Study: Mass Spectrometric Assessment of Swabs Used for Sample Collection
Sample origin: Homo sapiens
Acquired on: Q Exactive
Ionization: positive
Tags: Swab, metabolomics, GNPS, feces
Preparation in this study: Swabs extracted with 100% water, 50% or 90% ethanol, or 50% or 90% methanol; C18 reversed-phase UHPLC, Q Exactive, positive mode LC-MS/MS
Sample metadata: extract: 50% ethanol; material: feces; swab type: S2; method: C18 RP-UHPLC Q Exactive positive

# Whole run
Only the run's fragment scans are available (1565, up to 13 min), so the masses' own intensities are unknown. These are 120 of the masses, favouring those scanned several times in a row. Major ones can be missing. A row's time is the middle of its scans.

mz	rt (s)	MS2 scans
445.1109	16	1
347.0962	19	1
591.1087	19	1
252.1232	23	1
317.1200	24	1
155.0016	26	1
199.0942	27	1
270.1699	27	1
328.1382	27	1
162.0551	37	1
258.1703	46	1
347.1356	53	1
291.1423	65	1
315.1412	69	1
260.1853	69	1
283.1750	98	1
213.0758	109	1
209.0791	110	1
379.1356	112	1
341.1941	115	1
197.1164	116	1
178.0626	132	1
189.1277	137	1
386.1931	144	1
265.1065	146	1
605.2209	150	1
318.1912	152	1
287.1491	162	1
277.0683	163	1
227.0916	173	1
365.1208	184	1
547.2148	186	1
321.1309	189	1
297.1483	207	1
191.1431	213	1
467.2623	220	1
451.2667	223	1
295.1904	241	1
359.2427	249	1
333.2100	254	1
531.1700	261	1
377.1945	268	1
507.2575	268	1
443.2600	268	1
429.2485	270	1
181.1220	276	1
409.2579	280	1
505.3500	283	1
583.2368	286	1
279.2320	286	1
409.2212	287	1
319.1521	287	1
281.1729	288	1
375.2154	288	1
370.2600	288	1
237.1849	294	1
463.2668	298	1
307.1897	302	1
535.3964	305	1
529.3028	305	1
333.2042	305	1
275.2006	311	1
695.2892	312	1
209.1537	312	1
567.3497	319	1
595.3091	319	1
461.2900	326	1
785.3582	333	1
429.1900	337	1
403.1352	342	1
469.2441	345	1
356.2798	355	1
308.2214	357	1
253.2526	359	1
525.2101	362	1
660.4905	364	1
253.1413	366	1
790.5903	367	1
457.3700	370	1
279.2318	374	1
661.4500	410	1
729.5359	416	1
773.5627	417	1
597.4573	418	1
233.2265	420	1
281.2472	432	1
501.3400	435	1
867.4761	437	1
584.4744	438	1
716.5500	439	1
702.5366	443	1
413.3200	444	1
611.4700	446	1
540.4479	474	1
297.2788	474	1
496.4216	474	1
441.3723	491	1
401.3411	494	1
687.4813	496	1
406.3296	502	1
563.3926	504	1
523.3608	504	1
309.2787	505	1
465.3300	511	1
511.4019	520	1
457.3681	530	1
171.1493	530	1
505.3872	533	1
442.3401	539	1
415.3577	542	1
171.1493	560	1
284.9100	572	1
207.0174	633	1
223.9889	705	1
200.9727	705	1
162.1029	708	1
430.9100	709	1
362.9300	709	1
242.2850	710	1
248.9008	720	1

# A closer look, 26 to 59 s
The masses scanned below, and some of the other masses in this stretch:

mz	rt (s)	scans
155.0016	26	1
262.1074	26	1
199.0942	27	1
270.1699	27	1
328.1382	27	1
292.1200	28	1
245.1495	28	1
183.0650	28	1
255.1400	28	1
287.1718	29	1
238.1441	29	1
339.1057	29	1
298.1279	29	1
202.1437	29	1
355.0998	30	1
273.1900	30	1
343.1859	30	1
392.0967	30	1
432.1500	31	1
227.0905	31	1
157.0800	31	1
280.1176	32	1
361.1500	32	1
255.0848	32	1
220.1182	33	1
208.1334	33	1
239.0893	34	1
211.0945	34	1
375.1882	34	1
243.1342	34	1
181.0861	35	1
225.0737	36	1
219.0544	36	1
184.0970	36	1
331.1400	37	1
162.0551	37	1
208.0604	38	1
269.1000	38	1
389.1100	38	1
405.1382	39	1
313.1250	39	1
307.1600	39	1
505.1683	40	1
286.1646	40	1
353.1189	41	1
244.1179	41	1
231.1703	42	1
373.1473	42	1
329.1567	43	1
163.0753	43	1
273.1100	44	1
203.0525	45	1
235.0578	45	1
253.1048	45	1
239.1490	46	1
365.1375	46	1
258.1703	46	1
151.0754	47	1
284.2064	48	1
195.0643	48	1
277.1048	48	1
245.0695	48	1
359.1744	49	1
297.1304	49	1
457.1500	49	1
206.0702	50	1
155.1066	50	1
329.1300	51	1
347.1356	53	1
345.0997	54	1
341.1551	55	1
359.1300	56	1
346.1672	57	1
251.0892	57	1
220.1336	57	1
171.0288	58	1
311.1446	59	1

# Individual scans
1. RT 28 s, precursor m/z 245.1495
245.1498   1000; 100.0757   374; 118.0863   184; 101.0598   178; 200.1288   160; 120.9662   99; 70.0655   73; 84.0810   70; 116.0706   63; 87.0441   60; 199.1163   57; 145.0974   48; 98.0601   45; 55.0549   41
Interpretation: The ion is C11H21N2O4+. Likely class: Carboxylic acids and derivatives.
Assigned peaks:
245.1498 C11H21N2O4+ precursor
200.1288 C10H18NO3+ (CH3NO lost)
145.0974 C6H13N2O2+ (C5H8O2 lost)
118.0863 C5H12NO2+ (C6H9NO2 lost)
116.0706 C5H10NO2+ (C6H11NO2 lost)
101.0598 C5H9O2+ (C6H12N2O2 lost)
100.0757 C5H10NO+ (C6H11NO3 lost)
98.0601 C5H8NO+ (C6H13NO3 lost)
87.0441 C4H7O2+ (C7H14N2O2 lost)
84.0810 C5H10N+ (C6H11NO4 lost)
70.0655 C4H8N+ (C7H13NO4 lost)
55.0549 C4H7+ (C7H14N2O4 lost)

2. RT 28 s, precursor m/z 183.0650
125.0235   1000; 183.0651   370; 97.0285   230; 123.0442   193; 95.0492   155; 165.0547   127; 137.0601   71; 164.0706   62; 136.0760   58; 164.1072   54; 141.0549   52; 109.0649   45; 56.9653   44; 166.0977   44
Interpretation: Ion C9H11O4+, likely [M+H]+ of C9H10O4; structure open.
Assigned peaks:
183.0651 C9H11O4+ precursor
165.0547 C9H9O3+ (H2O lost)
141.0549 C7H9O3+ (C2H2O lost)
137.0601 C8H9O2+ (CH2O2 lost)
125.0235 C6H5O3+ (C3H6O lost)
123.0442 C7H7O2+ (C2H4O2 lost)
109.0649 C7H9O+ (C2H2O3 lost)
97.0285 C5H5O2+ (C4H6O2 lost)
95.0492 C6H7O+ (C3H4O3 lost)

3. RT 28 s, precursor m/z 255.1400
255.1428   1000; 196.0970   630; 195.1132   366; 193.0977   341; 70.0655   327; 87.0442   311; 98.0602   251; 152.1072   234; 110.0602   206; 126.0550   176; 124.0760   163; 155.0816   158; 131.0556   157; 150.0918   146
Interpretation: By mass alone: 87.0442 C4H7O2+.

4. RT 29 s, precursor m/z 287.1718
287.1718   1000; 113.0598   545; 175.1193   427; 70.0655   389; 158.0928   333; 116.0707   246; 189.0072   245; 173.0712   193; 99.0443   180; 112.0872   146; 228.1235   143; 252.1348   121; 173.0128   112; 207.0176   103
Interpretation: Ion C12H23N4O4+, likely [M+H]+ of C12H22N4O4; structure open. Likely class: Carboxylic acids and derivatives.
Assigned peaks:
287.1718 C12H23N4O4+ precursor
252.1348 C12H18N3O3+ (H2O + NH3 lost)
228.1235 C11H18NO4+ (CH5N3 lost)
175.1193 C6H15N4O2+ (C6H8O2 lost)
173.0712 C10H9N2O+
158.0928 C6H12N3O2+ (C6H11NO2 lost)
116.0707 C5H10NO2+ (C7H13N3O2 lost)
113.0598 C6H9O2+ (C6H14N4O2 lost)
112.0872 C5H10N3+ (C7H13NO4 lost)
99.0443 C5H7O2+ (C7H16N4O2 lost)
70.0655 C4H8N+
Structure candidates for C12H22N4O4 [M+H]+, most likely first:
CC(=O)CCCC(=O)NC(CCCNC(=N)N)C(=O)O (in silico) 0.13
CCC(=O)CCC(=O)NC(CCCNC(=N)N)C(=O)O (in silico) 0.03
something else 0.84

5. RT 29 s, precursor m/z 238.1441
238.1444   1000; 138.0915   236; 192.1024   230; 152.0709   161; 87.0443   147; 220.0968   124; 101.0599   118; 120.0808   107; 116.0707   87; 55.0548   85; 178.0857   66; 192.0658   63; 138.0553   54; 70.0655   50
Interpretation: Ion C13H20NO3+, likely [M+H]+ of C13H19NO3; structure open.
Assigned peaks:
238.1444 C13H20NO3+ precursor
192.1024 C11H14NO2+ (C2H6O lost)
178.0857 C10H12NO2+ (C3H8O lost)
152.0709 C8H10NO2+ (C5H10O lost)
138.0915 C8H12NO+ (C5H8O2 lost)
138.0553 C7H8NO2+ (C6H12O lost)
120.0808 C8H10N+ (C5H10O3 lost)
116.0707 C5H10NO2+ (C8H10O lost)
101.0599 C5H9O2+ (C8H11NO lost)
87.0443 C4H7O2+ (C9H13NO lost)
70.0655 C4H8N+ (C9H12O3 lost)
55.0548 C4H7+ (C9H13NO3 lost)
Structure candidates for C13H19NO3 [M+H]+, most likely first:
7-Angelylretronecine, CC=C(C)C(=O)OC1CCN2CC=C(CO)C12 0.28
CC=C(C)C(=O)OCC1=CCC2CCC(O)N12 0.06
CC=C(C)C(=O)OCC1=CCN2CC(O)CC12 0.04
something else 0.62

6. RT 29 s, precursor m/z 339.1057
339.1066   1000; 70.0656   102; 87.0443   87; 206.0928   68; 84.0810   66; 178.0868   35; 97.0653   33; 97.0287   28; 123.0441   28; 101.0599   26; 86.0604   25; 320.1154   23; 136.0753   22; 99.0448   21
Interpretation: By mass alone: 123.0441 C7H7O2+, 101.0599 C5H9O2+, 99.0448 C5H7O2+, 97.0653 C6H9O+, 97.0287 C5H5O2+, 87.0443 C4H7O2+, 86.0604 C4H8NO+, 84.0810 C5H10N+, 70.0656 C4H8N+. Often a marker: 84.0810 (lysine or pipecolate immonium), 70.0656 (proline immonium); isomers are possible.

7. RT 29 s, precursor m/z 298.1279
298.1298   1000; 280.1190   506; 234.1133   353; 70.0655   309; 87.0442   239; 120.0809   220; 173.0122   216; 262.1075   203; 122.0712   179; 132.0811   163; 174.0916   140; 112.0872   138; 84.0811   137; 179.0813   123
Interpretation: Tentative composition C14H20NO6+.
Assigned peaks:
298.1298 C14H20NO6+ precursor
280.1190 C14H18NO5+ (H2O lost)
262.1075 C14H16NO4+ (2 H2O lost)
234.1133 C13H16NO3+ (CH2O2 + H2O lost)
174.0916 C11H12NO+ (C3H8O5 lost)
132.0811 C9H10N+ (C5H10O6 lost)
120.0809 C8H10N+ (C6H10O6 lost)
87.0442 C4H7O2+
84.0811 C5H10N+
70.0655 C4H8N+

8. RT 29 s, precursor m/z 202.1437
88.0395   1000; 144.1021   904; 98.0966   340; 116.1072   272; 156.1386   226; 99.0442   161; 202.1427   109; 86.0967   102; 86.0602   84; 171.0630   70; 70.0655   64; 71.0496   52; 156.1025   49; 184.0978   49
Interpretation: Ion C10H20NO3+, likely [M+H]+ of C10H19NO3; structure open. Likely class: Carboxylic acids and derivatives.
Assigned peaks:
202.1427 C10H20NO3+ precursor
156.1386 C9H18NO+ (CH2O2 lost)
156.1025 C8H14NO2+ (C2H6O lost)
144.1021 C7H14NO2+ (C3H6O lost)
116.1072 C6H14NO+ (C4H6O2 lost)
99.0442 C5H7O2+ (C5H13NO lost)
98.0966 C6H12N+ (C4H8O3 lost)
88.0395 C3H6NO2+ (C7H14O lost)
86.0967 C5H12N+ (C5H8O3 lost)
86.0602 C4H8NO+ (C6H12O2 lost)
71.0496 C4H7O+ (C6H13NO2 lost)
70.0655 C4H8N+ (C6H12O3 lost)
Structure candidates for C10H19NO3 [M+H]+, most likely first:
CCC(C)C(NCCC(C)=O)C(=O)O (in silico) 0.05
CC(=O)CC(C)NC(C(=O)O)C(C)C 0.05
CC(=O)CCNC(CC(C)C)C(=O)O (in silico) 0.04
something else 0.86

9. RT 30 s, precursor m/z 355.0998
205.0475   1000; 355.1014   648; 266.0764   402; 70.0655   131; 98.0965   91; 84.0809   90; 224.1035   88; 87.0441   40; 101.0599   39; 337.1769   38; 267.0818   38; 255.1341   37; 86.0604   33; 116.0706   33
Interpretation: By mass alone: 98.0965 C6H12N+, 84.0809 C5H10N+, 70.0655 C4H8N+.

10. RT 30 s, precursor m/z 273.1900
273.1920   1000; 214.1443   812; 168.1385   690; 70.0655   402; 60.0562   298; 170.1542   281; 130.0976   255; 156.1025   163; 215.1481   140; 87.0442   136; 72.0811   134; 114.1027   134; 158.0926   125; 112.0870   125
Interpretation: By mass alone: 87.0442 C4H7O2+, 72.0811 C4H10N+, 70.0655 C4H8N+. Often a marker: 70.0655 (proline immonium); isomers are possible.

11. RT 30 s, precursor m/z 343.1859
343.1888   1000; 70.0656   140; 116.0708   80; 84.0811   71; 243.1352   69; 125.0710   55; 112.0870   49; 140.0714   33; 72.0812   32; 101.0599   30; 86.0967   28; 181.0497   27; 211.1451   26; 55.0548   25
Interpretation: Tentative composition C16H27N2O6+.
Assigned peaks:
343.1888 C16H27N2O6+ precursor
243.1352 C11H19N2O4+ (C5H8O2 lost)
211.1451 C11H19N2O2+ (C5H8O4 lost)
181.0497 C9H9O4+ (C7H18N2O2 lost)
140.0714 C7H10NO2+
125.0710 C6H9N2O+
116.0708 C5H10NO2+
101.0599 C5H9O2+
86.0967 C5H12N+
84.0811 C5H10N+
72.0812 C4H10N+
70.0656 C4H8N+
55.0548 C4H7+

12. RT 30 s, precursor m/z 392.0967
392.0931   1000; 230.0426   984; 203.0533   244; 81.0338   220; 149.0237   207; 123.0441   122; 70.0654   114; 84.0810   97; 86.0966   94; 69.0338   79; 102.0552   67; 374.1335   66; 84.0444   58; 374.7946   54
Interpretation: By mass alone: 123.0441 C7H7O2+, 102.0552 C4H8NO2+, 86.0966 C5H12N+, 84.0810 C5H10N+, 84.0444 C4H6NO+, 81.0338 C5H5O+, 70.0654 C4H8N+, 69.0338 C4H5O+.

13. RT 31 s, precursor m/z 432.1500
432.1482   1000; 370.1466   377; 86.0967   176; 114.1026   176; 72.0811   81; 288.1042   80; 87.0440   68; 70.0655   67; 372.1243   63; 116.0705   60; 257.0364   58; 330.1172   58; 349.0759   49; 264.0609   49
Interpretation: By mass alone: 116.0705 C5H10NO2+, 114.1026 C5H12N3+, 87.0440 C4H7O2+, 86.0967 C5H12N+, 72.0811 C4H10N+, 70.0655 C4H8N+. Often a marker: 86.0967 (leucine or isoleucine immonium), 70.0655 (proline immonium); isomers are possible.

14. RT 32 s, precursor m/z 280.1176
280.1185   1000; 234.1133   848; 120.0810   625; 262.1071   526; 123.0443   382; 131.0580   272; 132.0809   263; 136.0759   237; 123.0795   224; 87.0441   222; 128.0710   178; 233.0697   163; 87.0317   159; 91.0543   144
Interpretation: The ion is C14H18NO5+. Likely class: Carboxylic acids and derivatives.
Assigned peaks:
280.1185 C14H18NO5+ precursor
262.1071 C14H16NO4+ (H2O lost)
234.1133 C13H16NO3+ (CH2O2 lost)
136.0759 C8H10NO+ (C6H8O4 lost)
132.0809 C9H10N+ (C5H8O5 lost)
128.0710 C6H10NO2+ (C8H8O3 lost)
123.0443 C7H7O2+ (C7H11NO3 lost)
120.0810 C8H10N+ (C6H8O5 lost)
91.0543 C7H7+ (C7H11NO5 lost)
87.0441 C4H7O2+ (C10H11NO3 lost)

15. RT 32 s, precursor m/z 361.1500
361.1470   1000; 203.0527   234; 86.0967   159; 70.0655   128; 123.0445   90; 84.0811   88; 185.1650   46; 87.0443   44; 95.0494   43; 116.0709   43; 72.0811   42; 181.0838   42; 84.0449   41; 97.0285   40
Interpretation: By mass alone: 123.0445 C7H7O2+, 116.0709 C5H10NO2+, 97.0285 C5H5O2+, 95.0494 C6H7O+, 87.0443 C4H7O2+, 86.0967 C5H12N+, 84.0811 C5H10N+, 84.0449 C4H6NO+, 72.0811 C4H10N+, 70.0655 C4H8N+. Often a marker: 86.0967 (leucine or isoleucine immonium), 84.0811 (lysine or pipecolate immonium), 84.0449 (glutamate or glutamine fragment); isomers are possible.

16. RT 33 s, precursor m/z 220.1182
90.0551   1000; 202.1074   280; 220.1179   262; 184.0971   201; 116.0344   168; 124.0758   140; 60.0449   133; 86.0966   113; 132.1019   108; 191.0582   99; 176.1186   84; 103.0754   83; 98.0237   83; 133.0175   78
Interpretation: C9H17NO5, [M+H]+: pantothenic acid or an isomer (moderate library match). CC(C)(CO)C(O)C(=O)NCCC(=O)O. Compound class: Organic oxygen compounds > Organooxygen compounds.
Assigned peaks:
220.1179 C9H18NO5+ precursor
202.1074 C9H16NO4+ (H2O lost)
184.0971 C9H14NO3+ (2 H2O lost)
124.0758 C7H10NO+
116.0344 C4H6NO3+ (C5H12O2 lost)
103.0754 C5H11O2+ (C4H7NO3 lost)
98.0237 C4H4NO2+
90.0551 C3H8NO2+ (C6H10O3 lost)
86.0966 C5H12N+ (C4H6O5 lost)

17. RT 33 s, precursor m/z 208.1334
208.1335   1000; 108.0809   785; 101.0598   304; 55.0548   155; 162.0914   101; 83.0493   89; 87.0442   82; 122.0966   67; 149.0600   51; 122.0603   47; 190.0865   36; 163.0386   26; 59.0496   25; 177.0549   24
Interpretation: The ion is C12H18NO2+.
Assigned peaks:
208.1335 C12H18NO2+ precursor
162.0914 C10H12NO+ (C2H6O lost)
149.0600 C9H9O2+ (C3H9N lost)
122.0966 C8H12N+ (C4H6O2 lost)
122.0603 C7H8NO+ (C5H10O lost)
108.0809 C7H10N+ (C5H8O2 lost)
101.0598 C5H9O2+ (C7H9N lost)
87.0442 C4H7O2+ (C8H11N lost)
83.0493 C5H7O+ (C7H11NO lost)
55.0548 C4H7+ (C8H11NO2 lost)

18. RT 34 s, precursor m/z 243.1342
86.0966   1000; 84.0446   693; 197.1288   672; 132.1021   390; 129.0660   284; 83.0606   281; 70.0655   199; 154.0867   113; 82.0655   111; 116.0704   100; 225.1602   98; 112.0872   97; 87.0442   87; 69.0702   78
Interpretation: The ion is C11H19N2O4+. Likely class: Carboxylic acids and derivatives.
Assigned peaks:
197.1288 C10H17N2O2+ (CH2O2 lost)
154.0867 C8H12NO2+ (C3H7NO2 lost)
132.1021 C6H14NO2+ (C5H5NO2 lost)
129.0660 C5H9N2O2+ (C6H10O2 lost)
116.0704 C5H10NO2+ (C6H9NO2 lost)
87.0442 C4H7O2+ (C7H12N2O2 lost)
86.0966 C5H12N+ (C6H7NO4 lost)
84.0446 C4H6NO+ (C7H13NO3 lost)
83.0606 C4H7N2+ (C7H12O4 lost)
82.0655 C5H8N+ (C6H11NO4 lost)
70.0655 C4H8N+ (C7H11NO4 lost)
69.0702 C5H9+ (C6H10N2O4 lost)

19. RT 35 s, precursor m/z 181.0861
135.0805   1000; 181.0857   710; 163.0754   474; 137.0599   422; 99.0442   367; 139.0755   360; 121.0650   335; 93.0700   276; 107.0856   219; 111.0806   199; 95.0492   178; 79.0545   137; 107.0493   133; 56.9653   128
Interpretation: The ion is C10H13O3+.
Assigned peaks:
181.0857 C10H13O3+ precursor
163.0754 C10H11O2+ (H2O lost)
139.0755 C8H11O2+ (C2H2O lost)
137.0599 C8H9O2+ (C2H4O lost)
135.0805 C9H11O+ (CH2O2 lost)
121.0650 C8H9O+ (C2H4O2 lost)
111.0806 C7H11O+ (C3H2O2 lost)
107.0856 C8H11+ (C2H2O3 lost)
107.0493 C7H7O+ (C3H6O2 lost)
99.0442 C5H7O2+ (C5H6O lost)
95.0492 C6H7O+ (C4H6O2 lost)
93.0700 C7H9+ (C3H4O3 lost)
79.0545 C6H7+ (C4H6O3 lost)

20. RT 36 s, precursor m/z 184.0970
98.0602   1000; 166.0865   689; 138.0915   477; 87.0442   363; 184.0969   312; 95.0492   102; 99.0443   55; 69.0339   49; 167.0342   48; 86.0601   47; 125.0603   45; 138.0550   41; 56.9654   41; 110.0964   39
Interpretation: Appears at about the same time as scan 16, and the two masses fit one molecule, C9H17NO5, as [M+H]+ there and [M+H-2H2O]+ here. So this ion is probably C9H14NO3+.
Assigned peaks:
184.0969 C9H14NO3+ precursor
166.0865 C9H12NO2+ (H2O lost)
138.0915 C8H12NO+ (CH2O2 lost)
138.0550 C7H8NO2+ (C2H6O lost)
125.0603 C7H9O2+ (C2H5NO lost)
99.0443 C5H7O2+ (C4H7NO lost)
98.0602 C5H8NO+ (C4H6O2 lost)
95.0492 C6H7O+ (C3H7NO2 lost)
87.0442 C4H7O2+ (C5H7NO lost)
86.0601 C4H8NO+ (C5H6O2 lost)
69.0339 C4H5O+ (C5H9NO2 lost)

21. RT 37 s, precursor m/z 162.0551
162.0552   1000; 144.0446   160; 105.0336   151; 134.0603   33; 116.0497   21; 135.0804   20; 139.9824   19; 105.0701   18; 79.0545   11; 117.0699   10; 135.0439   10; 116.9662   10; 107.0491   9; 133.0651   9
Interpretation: The ion is C9H8NO2+.
Assigned peaks:
162.0552 C9H8NO2+ precursor
144.0446 C9H6NO+ (H2O lost)
135.0439 C8H7O2+ (HCN lost)
134.0603 C8H8NO+ (CO lost)
116.0497 C8H6N+ (CH2O2 lost)
107.0491 C7H7O+ (C2HNO lost)
105.0336 C7H5O+ (C2H3NO lost)
79.0545 C6H7+ (C3HNO2 lost)

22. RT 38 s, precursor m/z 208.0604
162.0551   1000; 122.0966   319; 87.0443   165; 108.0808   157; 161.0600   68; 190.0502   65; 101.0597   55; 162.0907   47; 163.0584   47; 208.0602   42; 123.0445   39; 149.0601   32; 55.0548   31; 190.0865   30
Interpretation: Ion C10H10NO4+, likely [M+H]+ of C10H9NO4; structure open.
Assigned peaks:
208.0602 C10H10NO4+ precursor
190.0502 C10H8NO3+ (H2O lost)
162.0551 C9H8NO2+ (CH2O2 lost)
108.0808 C7H10N+ (C3O4 lost)
87.0443 C4H7O2+ (C6H3NO2 lost)
Structure candidates for C10H9NO4 [M+H]+, most likely first:
2-(5,6-dihydroxy-1H-indol-3-yl)acetic acid, O=C(O)Cc1c[nH]c2cc(O)c(O)cc12 0.04
JS-1, O=C(O)C1Cc2cc(O)c(O)cc2C=N1 0.03
6,7-dihydro-5H-[1,3]dioxolo[4,5-f]indole-6-carboxylic acid, O=C(O)C1Cc2cc3c(cc2N1)OCO3 0.03
something else 0.90

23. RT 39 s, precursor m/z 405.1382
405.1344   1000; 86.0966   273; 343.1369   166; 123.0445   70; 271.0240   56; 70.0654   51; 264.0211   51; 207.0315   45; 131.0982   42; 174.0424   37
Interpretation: By mass alone: 123.0445 C7H7O2+, 86.0966 C5H12N+, 70.0654 C4H8N+. Often a marker: 86.0966 (leucine or isoleucine immonium), 70.0654 (proline immonium); isomers are possible.

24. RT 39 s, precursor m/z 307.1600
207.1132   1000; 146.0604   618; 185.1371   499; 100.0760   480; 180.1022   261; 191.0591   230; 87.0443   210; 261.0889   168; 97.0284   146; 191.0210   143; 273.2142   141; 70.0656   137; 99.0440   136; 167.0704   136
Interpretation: By mass alone: 100.0760 C5H10NO+, 99.0440 C5H7O2+, 97.0284 C5H5O2+, 87.0443 C4H7O2+, 70.0656 C4H8N+.

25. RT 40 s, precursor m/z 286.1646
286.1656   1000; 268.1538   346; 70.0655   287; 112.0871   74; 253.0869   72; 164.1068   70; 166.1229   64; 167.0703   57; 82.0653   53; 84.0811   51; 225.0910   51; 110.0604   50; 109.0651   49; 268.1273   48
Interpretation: Tentative composition C14H24NO5+.
Assigned peaks:
286.1656 C14H24NO5+ precursor
268.1538 C14H22NO4+ (H2O lost)
167.0703 C9H11O3+ (C5H13NO2 lost)
166.1229 C10H16NO+ (C4H8O4 lost)
164.1068 C10H14NO+ (C4H10O4 lost)
110.0604 C6H8NO+ (C8H16O4 lost)
109.0651 C7H9O+ (C7H15NO4 lost)
84.0811 C5H10N+
82.0653 C5H8N+
70.0655 C4H8N+

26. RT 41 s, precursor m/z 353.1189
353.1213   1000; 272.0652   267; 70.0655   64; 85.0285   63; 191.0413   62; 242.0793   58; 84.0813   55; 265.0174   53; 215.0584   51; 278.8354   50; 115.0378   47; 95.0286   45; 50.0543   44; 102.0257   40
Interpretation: By mass alone: 85.0285 C4H5O2+, 84.0813 C5H10N+, 70.0655 C4H8N+. Often a marker: 84.0813 (lysine or pipecolate immonium), 70.0655 (proline immonium); isomers are possible.

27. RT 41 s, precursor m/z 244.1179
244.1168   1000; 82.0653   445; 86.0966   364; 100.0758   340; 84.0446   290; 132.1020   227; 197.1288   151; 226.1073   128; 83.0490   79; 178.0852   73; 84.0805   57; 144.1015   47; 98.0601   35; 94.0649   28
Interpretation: The ion is C11H18NO5+.
Assigned peaks:
244.1168 C11H18NO5+ precursor
226.1073 C11H16NO4+ (H2O lost)
144.1015 C7H14NO2+ (C4H4O3 lost)
132.1020 C6H14NO2+ (C5H4O3 lost)
100.0758 C5H10NO+ (C6H8O4 lost)
98.0601 C5H8NO+ (C6H10O4 lost)
94.0649 C6H8N+ (C5H10O5 lost)
86.0966 C5H12N+ (C6H6O5 lost)
84.0805 C5H10N+ (C6H8O5 lost)
84.0446 C4H6NO+ (C7H12O4 lost)
83.0490 C5H7O+ (C6H11NO4 lost)
82.0653 C5H8N+ (C6H10O5 lost)

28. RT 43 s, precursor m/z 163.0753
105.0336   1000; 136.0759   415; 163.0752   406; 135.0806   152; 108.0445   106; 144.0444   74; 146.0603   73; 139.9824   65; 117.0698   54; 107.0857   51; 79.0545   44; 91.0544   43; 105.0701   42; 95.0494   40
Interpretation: The ion is C10H11O2+.
Assigned peaks:
163.0752 C10H11O2+ precursor
135.0806 C9H11O+ (CO lost)
117.0698 C9H9+ (CH2O2 lost)
107.0857 C8H11+ (C2O2 lost)
105.0701 C8H9+ (C2H2O2 lost)
105.0336 C7H5O+ (C3H6O lost)
95.0494 C6H7O+ (C4H4O lost)
91.0544 C7H7+ (C3H4O2 lost)
79.0545 C6H7+ (C4H4O2 lost)
Structure candidates for C10H10O2 [M+H]+, most likely first:
Benzoylacetone, CC(=O)CC(=O)c1ccccc1 0.14
Allyl benzoate, C=CCOC(=O)c1ccccc1 0.03
something else 0.83

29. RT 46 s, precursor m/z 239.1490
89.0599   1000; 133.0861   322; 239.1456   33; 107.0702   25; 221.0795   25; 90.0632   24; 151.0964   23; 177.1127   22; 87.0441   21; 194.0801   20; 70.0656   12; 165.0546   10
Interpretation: The ion is C10H23O6+. Likely class: Organooxygen compounds. Possibly formed in the source.
Assigned peaks:
133.0861 C6H13O3+ (C4H10O3 lost)
89.0599 C4H9O2+ (C6H14O4 lost)

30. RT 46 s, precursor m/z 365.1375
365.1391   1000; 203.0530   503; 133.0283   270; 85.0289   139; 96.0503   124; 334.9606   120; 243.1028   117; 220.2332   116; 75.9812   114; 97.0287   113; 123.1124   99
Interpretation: By mass alone: 97.0287 C5H5O2+, 85.0289 C4H5O2+.

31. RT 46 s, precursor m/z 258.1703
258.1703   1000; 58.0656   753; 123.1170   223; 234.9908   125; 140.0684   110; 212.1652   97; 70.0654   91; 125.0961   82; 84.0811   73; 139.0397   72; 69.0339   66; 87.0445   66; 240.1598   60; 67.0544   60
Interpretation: The ion is C13H24NO4+.
Assigned peaks:
258.1703 C13H24NO4+ precursor
240.1598 C13H22NO3+ (H2O lost)
212.1652 C12H22NO2+ (CH2O2 lost)
139.0397 C7H7O3+
125.0961 C8H13O+ (C5H11NO3 lost)
123.1170 C9H15+ (C4H9NO4 lost)
87.0445 C4H7O2+ (C9H17NO2 lost)
84.0811 C5H10N+ (C8H14O4 lost)
70.0654 C4H8N+ (C9H16O4 lost)
69.0339 C4H5O+ (C9H19NO3 lost)
67.0544 C5H7+ (C8H17NO4 lost)
58.0656 C3H8N+
Structure candidates for C13H23NO4 [M+H]+, most likely first:
4-oxo-4-(2,2,6,6-tetramethylpiperidin-4-yl)oxybutanoic acid, CC1(C)CC(OC(=O)CCC(=O)O)CC(C)(C)N1 0.29
something else 0.71

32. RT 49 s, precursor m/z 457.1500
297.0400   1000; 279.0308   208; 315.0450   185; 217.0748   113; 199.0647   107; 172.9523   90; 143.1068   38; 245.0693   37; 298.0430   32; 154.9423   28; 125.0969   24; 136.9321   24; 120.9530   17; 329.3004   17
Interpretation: Unassigned.

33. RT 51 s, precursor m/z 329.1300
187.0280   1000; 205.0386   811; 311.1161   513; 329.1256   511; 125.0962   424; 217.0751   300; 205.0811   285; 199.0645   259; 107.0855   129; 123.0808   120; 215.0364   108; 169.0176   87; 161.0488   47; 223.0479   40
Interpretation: By mass alone: 125.0962 C8H13O+, 123.0808 C8H11O+, 107.0855 C8H11+.

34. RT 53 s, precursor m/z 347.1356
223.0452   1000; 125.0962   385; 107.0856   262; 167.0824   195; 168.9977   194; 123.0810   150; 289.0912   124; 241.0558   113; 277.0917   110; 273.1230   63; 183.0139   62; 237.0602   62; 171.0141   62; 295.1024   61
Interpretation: By mass alone: 125.0962 C8H13O+, 123.0810 C8H11O+, 107.0856 C8H11+.

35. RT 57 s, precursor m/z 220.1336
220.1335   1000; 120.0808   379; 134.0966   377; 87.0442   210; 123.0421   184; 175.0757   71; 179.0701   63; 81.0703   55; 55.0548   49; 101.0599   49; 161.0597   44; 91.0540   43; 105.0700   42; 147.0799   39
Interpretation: The ion is C13H18NO2+.
Assigned peaks:
220.1335 C13H18NO2+ precursor
175.0757 C11H11O2+ (C2H7N lost)
161.0597 C10H9O2+ (C3H9N lost)
147.0799 C10H11O+ (C3H7NO lost)
134.0966 C9H12N+ (C4H6O2 lost)
120.0808 C8H10N+ (C5H8O2 lost)
105.0700 C8H9+ (C5H9NO2 lost)
101.0599 C5H9O2+ (C8H9N lost)
91.0540 C7H7+ (C6H11NO2 lost)
87.0442 C4H7O2+ (C9H11N lost)
81.0703 C6H9+ (C7H9NO2 lost)
55.0548 C4H7+ (C9H11NO2 lost)

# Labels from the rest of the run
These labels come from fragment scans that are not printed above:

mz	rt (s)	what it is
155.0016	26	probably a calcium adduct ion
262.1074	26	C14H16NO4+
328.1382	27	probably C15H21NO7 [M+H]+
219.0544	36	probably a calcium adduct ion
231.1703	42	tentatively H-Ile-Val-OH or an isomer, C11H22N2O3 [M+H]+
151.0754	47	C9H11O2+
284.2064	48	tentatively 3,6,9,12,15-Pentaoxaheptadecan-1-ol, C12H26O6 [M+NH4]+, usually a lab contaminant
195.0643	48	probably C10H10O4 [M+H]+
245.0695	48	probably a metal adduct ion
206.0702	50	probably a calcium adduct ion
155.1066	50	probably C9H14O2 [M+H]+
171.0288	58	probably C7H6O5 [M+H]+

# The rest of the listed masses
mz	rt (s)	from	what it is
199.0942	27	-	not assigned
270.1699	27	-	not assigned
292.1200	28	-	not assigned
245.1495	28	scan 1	C11H21N2O4+
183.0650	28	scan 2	probably C9H10O4 [M+H]+
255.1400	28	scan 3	not assigned
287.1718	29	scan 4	probably C12H22N4O4 [M+H]+
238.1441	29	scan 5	probably C13H19NO3 [M+H]+
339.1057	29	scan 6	not assigned
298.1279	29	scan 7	tentatively C14H20NO6+
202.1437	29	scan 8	probably C10H19NO3 [M+H]+
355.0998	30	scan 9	not assigned
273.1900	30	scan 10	not assigned
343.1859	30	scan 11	tentatively C16H27N2O6+
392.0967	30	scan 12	not assigned
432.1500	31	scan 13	not assigned
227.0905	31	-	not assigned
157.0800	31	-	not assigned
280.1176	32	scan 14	C14H18NO5+
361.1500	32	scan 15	not assigned
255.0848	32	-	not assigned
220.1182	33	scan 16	tentatively pantothenic acid or an isomer, C9H17NO5 [M+H]+
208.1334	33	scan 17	C12H18NO2+
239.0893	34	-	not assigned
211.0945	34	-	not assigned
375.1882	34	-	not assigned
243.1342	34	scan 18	C11H19N2O4+
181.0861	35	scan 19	C10H13O3+
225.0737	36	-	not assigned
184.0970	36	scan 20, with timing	probably [M+H-2H2O]+ of the molecule that gives 220.1182 (tentatively pantothenic acid or an isomer)
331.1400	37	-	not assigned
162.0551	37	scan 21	C9H8NO2+
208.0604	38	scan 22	probably C10H9NO4 [M+H]+
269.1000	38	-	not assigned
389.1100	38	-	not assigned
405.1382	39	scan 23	not assigned
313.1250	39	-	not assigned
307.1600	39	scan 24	not assigned
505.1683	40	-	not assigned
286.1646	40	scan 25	tentatively C14H24NO5+
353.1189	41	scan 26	not assigned
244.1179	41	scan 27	C11H18NO5+
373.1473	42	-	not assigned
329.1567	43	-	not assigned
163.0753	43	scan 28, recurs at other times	C10H11O2+ (perhaps background, or a peak's tail)
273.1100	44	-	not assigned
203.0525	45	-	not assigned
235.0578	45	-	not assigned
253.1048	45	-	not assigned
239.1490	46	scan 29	C10H23O6+
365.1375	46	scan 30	not assigned
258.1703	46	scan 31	C13H24NO4+
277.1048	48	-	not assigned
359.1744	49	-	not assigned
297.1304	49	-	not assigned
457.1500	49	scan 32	not assigned
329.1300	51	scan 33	not assigned
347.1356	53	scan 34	not assigned
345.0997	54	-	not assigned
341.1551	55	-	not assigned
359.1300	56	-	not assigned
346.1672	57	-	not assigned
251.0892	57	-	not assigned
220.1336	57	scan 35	C13H18NO2+
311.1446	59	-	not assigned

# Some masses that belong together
- At 33 s, 2 masses probably come from one molecule, tentatively pantothenic acid or an isomer (C9H17NO5): 220.1182 [M+H]+ and 184.0970 [M+H-2H2O]+.